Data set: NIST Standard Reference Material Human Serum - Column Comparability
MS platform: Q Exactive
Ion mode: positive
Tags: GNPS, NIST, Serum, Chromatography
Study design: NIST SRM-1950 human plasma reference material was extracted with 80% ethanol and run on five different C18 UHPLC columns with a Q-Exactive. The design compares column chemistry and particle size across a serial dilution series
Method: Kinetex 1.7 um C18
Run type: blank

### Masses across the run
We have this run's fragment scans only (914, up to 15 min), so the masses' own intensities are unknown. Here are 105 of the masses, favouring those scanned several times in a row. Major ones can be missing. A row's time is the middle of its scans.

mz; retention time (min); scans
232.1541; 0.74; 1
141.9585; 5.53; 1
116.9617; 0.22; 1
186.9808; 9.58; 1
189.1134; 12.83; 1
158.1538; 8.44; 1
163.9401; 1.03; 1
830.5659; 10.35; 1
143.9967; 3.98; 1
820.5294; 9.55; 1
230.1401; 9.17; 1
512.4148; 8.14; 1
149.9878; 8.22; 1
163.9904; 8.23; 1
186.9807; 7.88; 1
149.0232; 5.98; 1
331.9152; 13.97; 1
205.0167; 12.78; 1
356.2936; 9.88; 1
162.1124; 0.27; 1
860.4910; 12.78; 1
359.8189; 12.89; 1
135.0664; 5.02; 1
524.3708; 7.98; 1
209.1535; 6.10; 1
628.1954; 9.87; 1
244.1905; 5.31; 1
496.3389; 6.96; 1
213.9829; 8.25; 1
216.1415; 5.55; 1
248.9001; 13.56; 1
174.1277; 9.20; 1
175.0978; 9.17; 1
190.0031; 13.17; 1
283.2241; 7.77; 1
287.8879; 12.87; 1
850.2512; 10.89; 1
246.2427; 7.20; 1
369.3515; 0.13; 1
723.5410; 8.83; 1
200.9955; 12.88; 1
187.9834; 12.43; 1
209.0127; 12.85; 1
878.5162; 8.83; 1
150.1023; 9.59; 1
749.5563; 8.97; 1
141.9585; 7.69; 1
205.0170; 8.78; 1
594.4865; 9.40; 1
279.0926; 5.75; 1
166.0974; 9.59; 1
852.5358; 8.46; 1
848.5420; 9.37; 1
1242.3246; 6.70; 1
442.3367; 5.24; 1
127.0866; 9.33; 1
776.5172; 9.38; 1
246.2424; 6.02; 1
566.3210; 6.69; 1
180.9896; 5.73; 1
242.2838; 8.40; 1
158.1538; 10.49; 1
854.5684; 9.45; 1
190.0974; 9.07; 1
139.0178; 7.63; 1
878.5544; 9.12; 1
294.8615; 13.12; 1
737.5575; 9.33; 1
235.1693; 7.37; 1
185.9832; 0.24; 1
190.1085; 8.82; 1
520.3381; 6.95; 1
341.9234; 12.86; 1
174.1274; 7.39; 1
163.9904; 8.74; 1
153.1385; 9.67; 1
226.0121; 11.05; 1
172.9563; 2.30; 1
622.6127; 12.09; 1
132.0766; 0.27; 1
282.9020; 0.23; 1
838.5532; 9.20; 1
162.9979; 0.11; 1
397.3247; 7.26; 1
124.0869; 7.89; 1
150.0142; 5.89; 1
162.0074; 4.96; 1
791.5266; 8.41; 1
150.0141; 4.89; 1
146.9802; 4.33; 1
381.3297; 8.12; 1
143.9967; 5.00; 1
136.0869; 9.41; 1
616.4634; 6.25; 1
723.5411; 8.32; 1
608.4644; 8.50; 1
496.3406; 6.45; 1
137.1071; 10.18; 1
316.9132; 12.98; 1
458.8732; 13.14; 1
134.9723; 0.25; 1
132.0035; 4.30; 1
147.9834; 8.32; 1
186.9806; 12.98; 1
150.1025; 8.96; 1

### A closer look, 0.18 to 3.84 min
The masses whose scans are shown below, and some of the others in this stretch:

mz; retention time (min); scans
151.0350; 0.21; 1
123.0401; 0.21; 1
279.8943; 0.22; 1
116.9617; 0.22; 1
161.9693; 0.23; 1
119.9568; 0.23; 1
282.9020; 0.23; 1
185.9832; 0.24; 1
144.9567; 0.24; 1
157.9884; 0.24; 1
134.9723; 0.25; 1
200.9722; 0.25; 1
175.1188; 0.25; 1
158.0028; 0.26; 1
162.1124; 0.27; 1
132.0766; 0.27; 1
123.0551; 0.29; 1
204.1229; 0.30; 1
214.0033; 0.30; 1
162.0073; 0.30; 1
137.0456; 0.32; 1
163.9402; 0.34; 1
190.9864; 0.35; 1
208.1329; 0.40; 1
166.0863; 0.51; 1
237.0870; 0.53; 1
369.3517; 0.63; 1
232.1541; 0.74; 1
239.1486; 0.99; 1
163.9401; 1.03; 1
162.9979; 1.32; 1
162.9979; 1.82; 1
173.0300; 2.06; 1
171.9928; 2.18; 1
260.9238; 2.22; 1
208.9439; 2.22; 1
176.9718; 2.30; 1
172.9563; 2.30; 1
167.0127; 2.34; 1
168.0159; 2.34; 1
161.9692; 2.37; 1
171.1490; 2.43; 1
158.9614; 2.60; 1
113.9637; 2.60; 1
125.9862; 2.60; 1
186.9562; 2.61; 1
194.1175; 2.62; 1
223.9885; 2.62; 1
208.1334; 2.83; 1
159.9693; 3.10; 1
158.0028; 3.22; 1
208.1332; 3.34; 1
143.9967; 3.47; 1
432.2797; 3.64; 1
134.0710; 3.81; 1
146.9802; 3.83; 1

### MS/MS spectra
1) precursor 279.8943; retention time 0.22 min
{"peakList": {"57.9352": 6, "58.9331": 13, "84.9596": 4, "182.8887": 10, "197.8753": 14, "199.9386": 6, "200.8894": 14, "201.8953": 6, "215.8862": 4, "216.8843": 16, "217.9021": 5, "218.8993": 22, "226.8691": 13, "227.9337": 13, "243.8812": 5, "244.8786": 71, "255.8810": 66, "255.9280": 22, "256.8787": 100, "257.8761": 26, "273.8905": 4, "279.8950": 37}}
Likely inorganic or metal-containing ion.

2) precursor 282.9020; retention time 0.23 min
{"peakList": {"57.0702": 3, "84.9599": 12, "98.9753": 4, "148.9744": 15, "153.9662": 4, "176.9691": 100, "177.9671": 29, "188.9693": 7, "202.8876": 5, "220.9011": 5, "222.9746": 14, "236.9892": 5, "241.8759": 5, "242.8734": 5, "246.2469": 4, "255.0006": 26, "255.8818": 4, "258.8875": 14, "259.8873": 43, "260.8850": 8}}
Likely inorganic or metal-containing ion.

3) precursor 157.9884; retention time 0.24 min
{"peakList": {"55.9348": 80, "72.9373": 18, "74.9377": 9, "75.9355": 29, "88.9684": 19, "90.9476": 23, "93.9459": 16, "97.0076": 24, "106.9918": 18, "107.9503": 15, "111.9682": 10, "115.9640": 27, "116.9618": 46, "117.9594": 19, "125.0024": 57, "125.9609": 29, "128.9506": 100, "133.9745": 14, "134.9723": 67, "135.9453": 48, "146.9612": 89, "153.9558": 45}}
Likely inorganic or metal-containing ion.

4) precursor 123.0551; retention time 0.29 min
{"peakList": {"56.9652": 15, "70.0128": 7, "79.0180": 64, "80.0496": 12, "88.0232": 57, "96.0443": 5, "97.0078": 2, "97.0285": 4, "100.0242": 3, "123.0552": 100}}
Ion C6H7N2O+, likely [M+H]+ of C6H6N2O; structure open.

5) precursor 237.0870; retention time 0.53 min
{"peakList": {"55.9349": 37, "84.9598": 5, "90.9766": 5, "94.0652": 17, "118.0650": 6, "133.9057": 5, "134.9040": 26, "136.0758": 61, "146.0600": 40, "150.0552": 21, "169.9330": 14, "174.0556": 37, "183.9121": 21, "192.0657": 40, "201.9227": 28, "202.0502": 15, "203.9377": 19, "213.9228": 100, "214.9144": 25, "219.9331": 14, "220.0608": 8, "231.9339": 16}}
Tentatively Formylkynurenine, NC(CC(=O)c1ccccc1NC=O)C(=O)O (C11H12N2O4, [M+H]+). Some main peaks are unassigned, so the spectrum may be mixed.

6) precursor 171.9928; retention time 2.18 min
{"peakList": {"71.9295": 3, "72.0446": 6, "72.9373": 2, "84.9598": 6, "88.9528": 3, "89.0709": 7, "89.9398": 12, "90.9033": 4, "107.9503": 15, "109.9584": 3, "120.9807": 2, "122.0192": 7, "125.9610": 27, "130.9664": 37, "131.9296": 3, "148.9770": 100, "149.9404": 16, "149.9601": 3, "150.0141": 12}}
Likely inorganic or metal-containing ion.

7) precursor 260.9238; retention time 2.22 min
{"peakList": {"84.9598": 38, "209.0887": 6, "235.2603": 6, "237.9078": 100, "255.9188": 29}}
Likely inorganic or metal-containing ion.

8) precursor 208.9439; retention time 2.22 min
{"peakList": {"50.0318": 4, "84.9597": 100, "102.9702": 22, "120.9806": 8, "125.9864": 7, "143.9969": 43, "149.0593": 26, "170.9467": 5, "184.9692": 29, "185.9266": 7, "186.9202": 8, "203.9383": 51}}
Likely inorganic or metal-containing ion.

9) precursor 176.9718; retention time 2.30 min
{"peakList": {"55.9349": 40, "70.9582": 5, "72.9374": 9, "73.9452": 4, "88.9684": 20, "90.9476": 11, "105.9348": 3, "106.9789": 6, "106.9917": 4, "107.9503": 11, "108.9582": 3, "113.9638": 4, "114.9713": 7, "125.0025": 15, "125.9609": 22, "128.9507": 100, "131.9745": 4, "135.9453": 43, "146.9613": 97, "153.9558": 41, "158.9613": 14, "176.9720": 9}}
Likely inorganic or metal-containing ion.

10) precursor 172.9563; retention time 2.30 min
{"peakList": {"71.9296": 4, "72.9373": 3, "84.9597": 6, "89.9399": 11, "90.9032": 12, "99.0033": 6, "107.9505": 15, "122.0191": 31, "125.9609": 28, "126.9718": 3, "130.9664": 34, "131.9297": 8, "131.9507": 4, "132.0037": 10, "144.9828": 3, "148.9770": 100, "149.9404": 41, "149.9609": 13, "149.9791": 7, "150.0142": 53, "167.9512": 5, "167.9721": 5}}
Likely inorganic or metal-containing ion.

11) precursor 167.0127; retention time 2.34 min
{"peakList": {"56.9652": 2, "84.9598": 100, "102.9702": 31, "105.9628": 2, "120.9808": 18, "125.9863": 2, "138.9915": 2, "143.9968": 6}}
Likely inorganic or metal-containing ion.

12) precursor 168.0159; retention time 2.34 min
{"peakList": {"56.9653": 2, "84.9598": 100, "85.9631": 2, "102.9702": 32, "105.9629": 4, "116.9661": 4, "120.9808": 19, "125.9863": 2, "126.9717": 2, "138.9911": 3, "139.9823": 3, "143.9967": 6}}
Likely inorganic or metal-containing ion.

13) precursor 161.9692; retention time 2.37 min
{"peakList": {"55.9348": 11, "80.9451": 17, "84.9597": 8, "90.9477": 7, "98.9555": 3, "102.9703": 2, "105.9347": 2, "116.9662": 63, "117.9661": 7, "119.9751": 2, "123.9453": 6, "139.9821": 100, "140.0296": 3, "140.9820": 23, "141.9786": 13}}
Likely inorganic or metal-containing ion.

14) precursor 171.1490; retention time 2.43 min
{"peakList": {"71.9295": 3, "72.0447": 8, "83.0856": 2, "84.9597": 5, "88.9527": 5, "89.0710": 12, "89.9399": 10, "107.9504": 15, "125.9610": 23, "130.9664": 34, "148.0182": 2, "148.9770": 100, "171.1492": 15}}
Tentative composition C9H19N2O+. Some main peaks are unassigned, so the spectrum may be mixed.

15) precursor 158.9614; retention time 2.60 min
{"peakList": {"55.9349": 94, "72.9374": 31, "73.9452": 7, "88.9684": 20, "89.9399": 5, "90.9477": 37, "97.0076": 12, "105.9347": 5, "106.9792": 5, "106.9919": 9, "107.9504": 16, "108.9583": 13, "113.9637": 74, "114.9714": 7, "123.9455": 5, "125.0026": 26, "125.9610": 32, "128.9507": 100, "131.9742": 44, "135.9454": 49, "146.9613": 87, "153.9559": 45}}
Likely salt cluster ion.

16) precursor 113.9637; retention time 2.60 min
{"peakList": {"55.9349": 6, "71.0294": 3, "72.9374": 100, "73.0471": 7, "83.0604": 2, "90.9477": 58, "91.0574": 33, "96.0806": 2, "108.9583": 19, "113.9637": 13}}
Probably not a sample metabolite as such: iron adduct ion, FeC2H4NO+.

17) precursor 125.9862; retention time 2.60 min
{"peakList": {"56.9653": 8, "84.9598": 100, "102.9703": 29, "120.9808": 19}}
Probably not a sample metabolite as such: calcium adduct ion, CaC3H4NO2+.

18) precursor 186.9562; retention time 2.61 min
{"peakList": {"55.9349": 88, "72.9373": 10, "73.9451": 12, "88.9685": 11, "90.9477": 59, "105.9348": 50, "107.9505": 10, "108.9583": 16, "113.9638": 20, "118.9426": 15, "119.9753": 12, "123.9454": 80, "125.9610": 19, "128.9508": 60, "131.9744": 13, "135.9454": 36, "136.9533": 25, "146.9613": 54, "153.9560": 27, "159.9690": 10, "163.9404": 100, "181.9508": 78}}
Likely inorganic or metal-containing ion.

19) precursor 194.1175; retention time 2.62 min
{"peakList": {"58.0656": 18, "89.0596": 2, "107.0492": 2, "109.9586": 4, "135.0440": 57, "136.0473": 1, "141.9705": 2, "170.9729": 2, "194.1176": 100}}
Ion C11H16NO2+, likely [M]+ of C11H16NO2; structure open.
Annotated peaks:
  m/z 194.1176 C11H16NO2+ precursor
  m/z 135.0440 C8H7O2+ loss of C3H9N
  m/z 107.0492 C7H7O+ loss of C4H9NO
  m/z 58.0656 C3H8N+
Candidates for C11H16NO2 [M]+, with the chance of each:
  (4-carboxyphenyl)methyl-trimethylazanium, C[N+](C)(C)Cc1ccc(C(=O)O)cc1: 0.55
  (3-carboxyphenyl)methyl-trimethylazanium, C[N+](C)(C)Cc1cccc(C(=O)O)c1: 0.06
  none of these: 0.39

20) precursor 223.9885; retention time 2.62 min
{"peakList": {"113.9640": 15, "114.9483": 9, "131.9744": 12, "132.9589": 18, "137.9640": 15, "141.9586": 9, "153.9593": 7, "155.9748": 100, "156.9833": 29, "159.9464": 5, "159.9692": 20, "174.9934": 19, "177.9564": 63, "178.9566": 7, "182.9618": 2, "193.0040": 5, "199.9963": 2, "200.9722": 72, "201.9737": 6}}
Likely inorganic or metal-containing ion.

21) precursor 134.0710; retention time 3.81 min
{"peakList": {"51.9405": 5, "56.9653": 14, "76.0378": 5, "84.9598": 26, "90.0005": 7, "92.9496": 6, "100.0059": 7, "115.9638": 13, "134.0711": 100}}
Tentative composition C7H8N3+.

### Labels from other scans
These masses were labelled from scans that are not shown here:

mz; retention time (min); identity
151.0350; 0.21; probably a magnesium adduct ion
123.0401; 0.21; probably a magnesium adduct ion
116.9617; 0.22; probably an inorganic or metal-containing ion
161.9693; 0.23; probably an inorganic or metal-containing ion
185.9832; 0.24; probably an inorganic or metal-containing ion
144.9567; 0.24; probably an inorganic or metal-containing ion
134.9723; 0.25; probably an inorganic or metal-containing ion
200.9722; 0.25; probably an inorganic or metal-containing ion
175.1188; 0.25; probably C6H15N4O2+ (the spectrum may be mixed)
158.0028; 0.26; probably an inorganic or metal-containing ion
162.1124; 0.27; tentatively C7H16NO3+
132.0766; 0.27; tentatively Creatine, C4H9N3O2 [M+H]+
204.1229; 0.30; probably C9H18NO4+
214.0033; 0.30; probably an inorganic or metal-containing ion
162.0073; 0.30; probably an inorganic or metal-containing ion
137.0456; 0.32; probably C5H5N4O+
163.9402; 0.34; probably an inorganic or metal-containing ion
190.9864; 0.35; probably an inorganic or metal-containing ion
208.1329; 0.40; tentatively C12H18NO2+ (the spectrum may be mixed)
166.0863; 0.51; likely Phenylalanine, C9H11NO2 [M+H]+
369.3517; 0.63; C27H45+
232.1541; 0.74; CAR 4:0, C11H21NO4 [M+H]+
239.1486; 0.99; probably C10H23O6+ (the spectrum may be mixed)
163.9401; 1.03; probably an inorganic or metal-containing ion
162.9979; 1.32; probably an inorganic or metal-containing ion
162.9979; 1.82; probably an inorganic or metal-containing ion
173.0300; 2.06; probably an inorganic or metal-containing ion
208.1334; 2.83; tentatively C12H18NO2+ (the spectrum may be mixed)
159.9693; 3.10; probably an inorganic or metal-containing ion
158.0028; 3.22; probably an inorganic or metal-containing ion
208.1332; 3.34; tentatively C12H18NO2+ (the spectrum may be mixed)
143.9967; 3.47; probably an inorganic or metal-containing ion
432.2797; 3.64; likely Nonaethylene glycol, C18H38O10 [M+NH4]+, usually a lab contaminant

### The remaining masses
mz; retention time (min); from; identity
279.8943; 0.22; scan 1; probably an inorganic or metal-containing ion
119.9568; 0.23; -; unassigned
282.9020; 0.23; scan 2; probably an inorganic or metal-containing ion
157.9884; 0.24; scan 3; probably an inorganic or metal-containing ion
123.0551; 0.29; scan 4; probably C6H6N2O [M+H]+
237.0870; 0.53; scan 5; tentatively Formylkynurenine, C11H12N2O4 [M+H]+ (the spectrum may be mixed)
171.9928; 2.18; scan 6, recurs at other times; probably an inorganic or metal-containing ion (perhaps background, or a peak's tail)
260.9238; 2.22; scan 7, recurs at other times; probably an inorganic or metal-containing ion (perhaps background, or a peak's tail)
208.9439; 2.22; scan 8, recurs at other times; probably an inorganic or metal-containing ion (perhaps background, or a peak's tail)
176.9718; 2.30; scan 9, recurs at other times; probably an inorganic or metal-containing ion (perhaps background, or a peak's tail)
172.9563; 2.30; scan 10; probably an inorganic or metal-containing ion
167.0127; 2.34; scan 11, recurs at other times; probably an inorganic or metal-containing ion (perhaps background, or a peak's tail)
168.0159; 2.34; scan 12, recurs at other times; probably an inorganic or metal-containing ion (perhaps background, or a peak's tail)
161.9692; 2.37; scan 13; probably an inorganic or metal-containing ion
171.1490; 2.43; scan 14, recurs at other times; tentatively C9H19N2O+ (the spectrum may be mixed) (perhaps background, or a peak's tail)
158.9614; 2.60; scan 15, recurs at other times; probably a salt cluster ion (perhaps background, or a peak's tail)
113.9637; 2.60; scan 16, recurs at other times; probably an iron adduct ion (perhaps background, or a peak's tail)
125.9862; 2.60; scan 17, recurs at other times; probably a calcium adduct ion (perhaps background, or a peak's tail)
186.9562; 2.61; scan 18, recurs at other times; probably an inorganic or metal-containing ion (perhaps background, or a peak's tail)
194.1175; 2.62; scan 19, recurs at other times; probably C11H16NO2 [M]+ (perhaps background, or a peak's tail)
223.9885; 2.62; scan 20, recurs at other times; probably an inorganic or metal-containing ion (perhaps background, or a peak's tail)
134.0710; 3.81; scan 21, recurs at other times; tentatively C7H8N3+ (perhaps background, or a peak's tail)
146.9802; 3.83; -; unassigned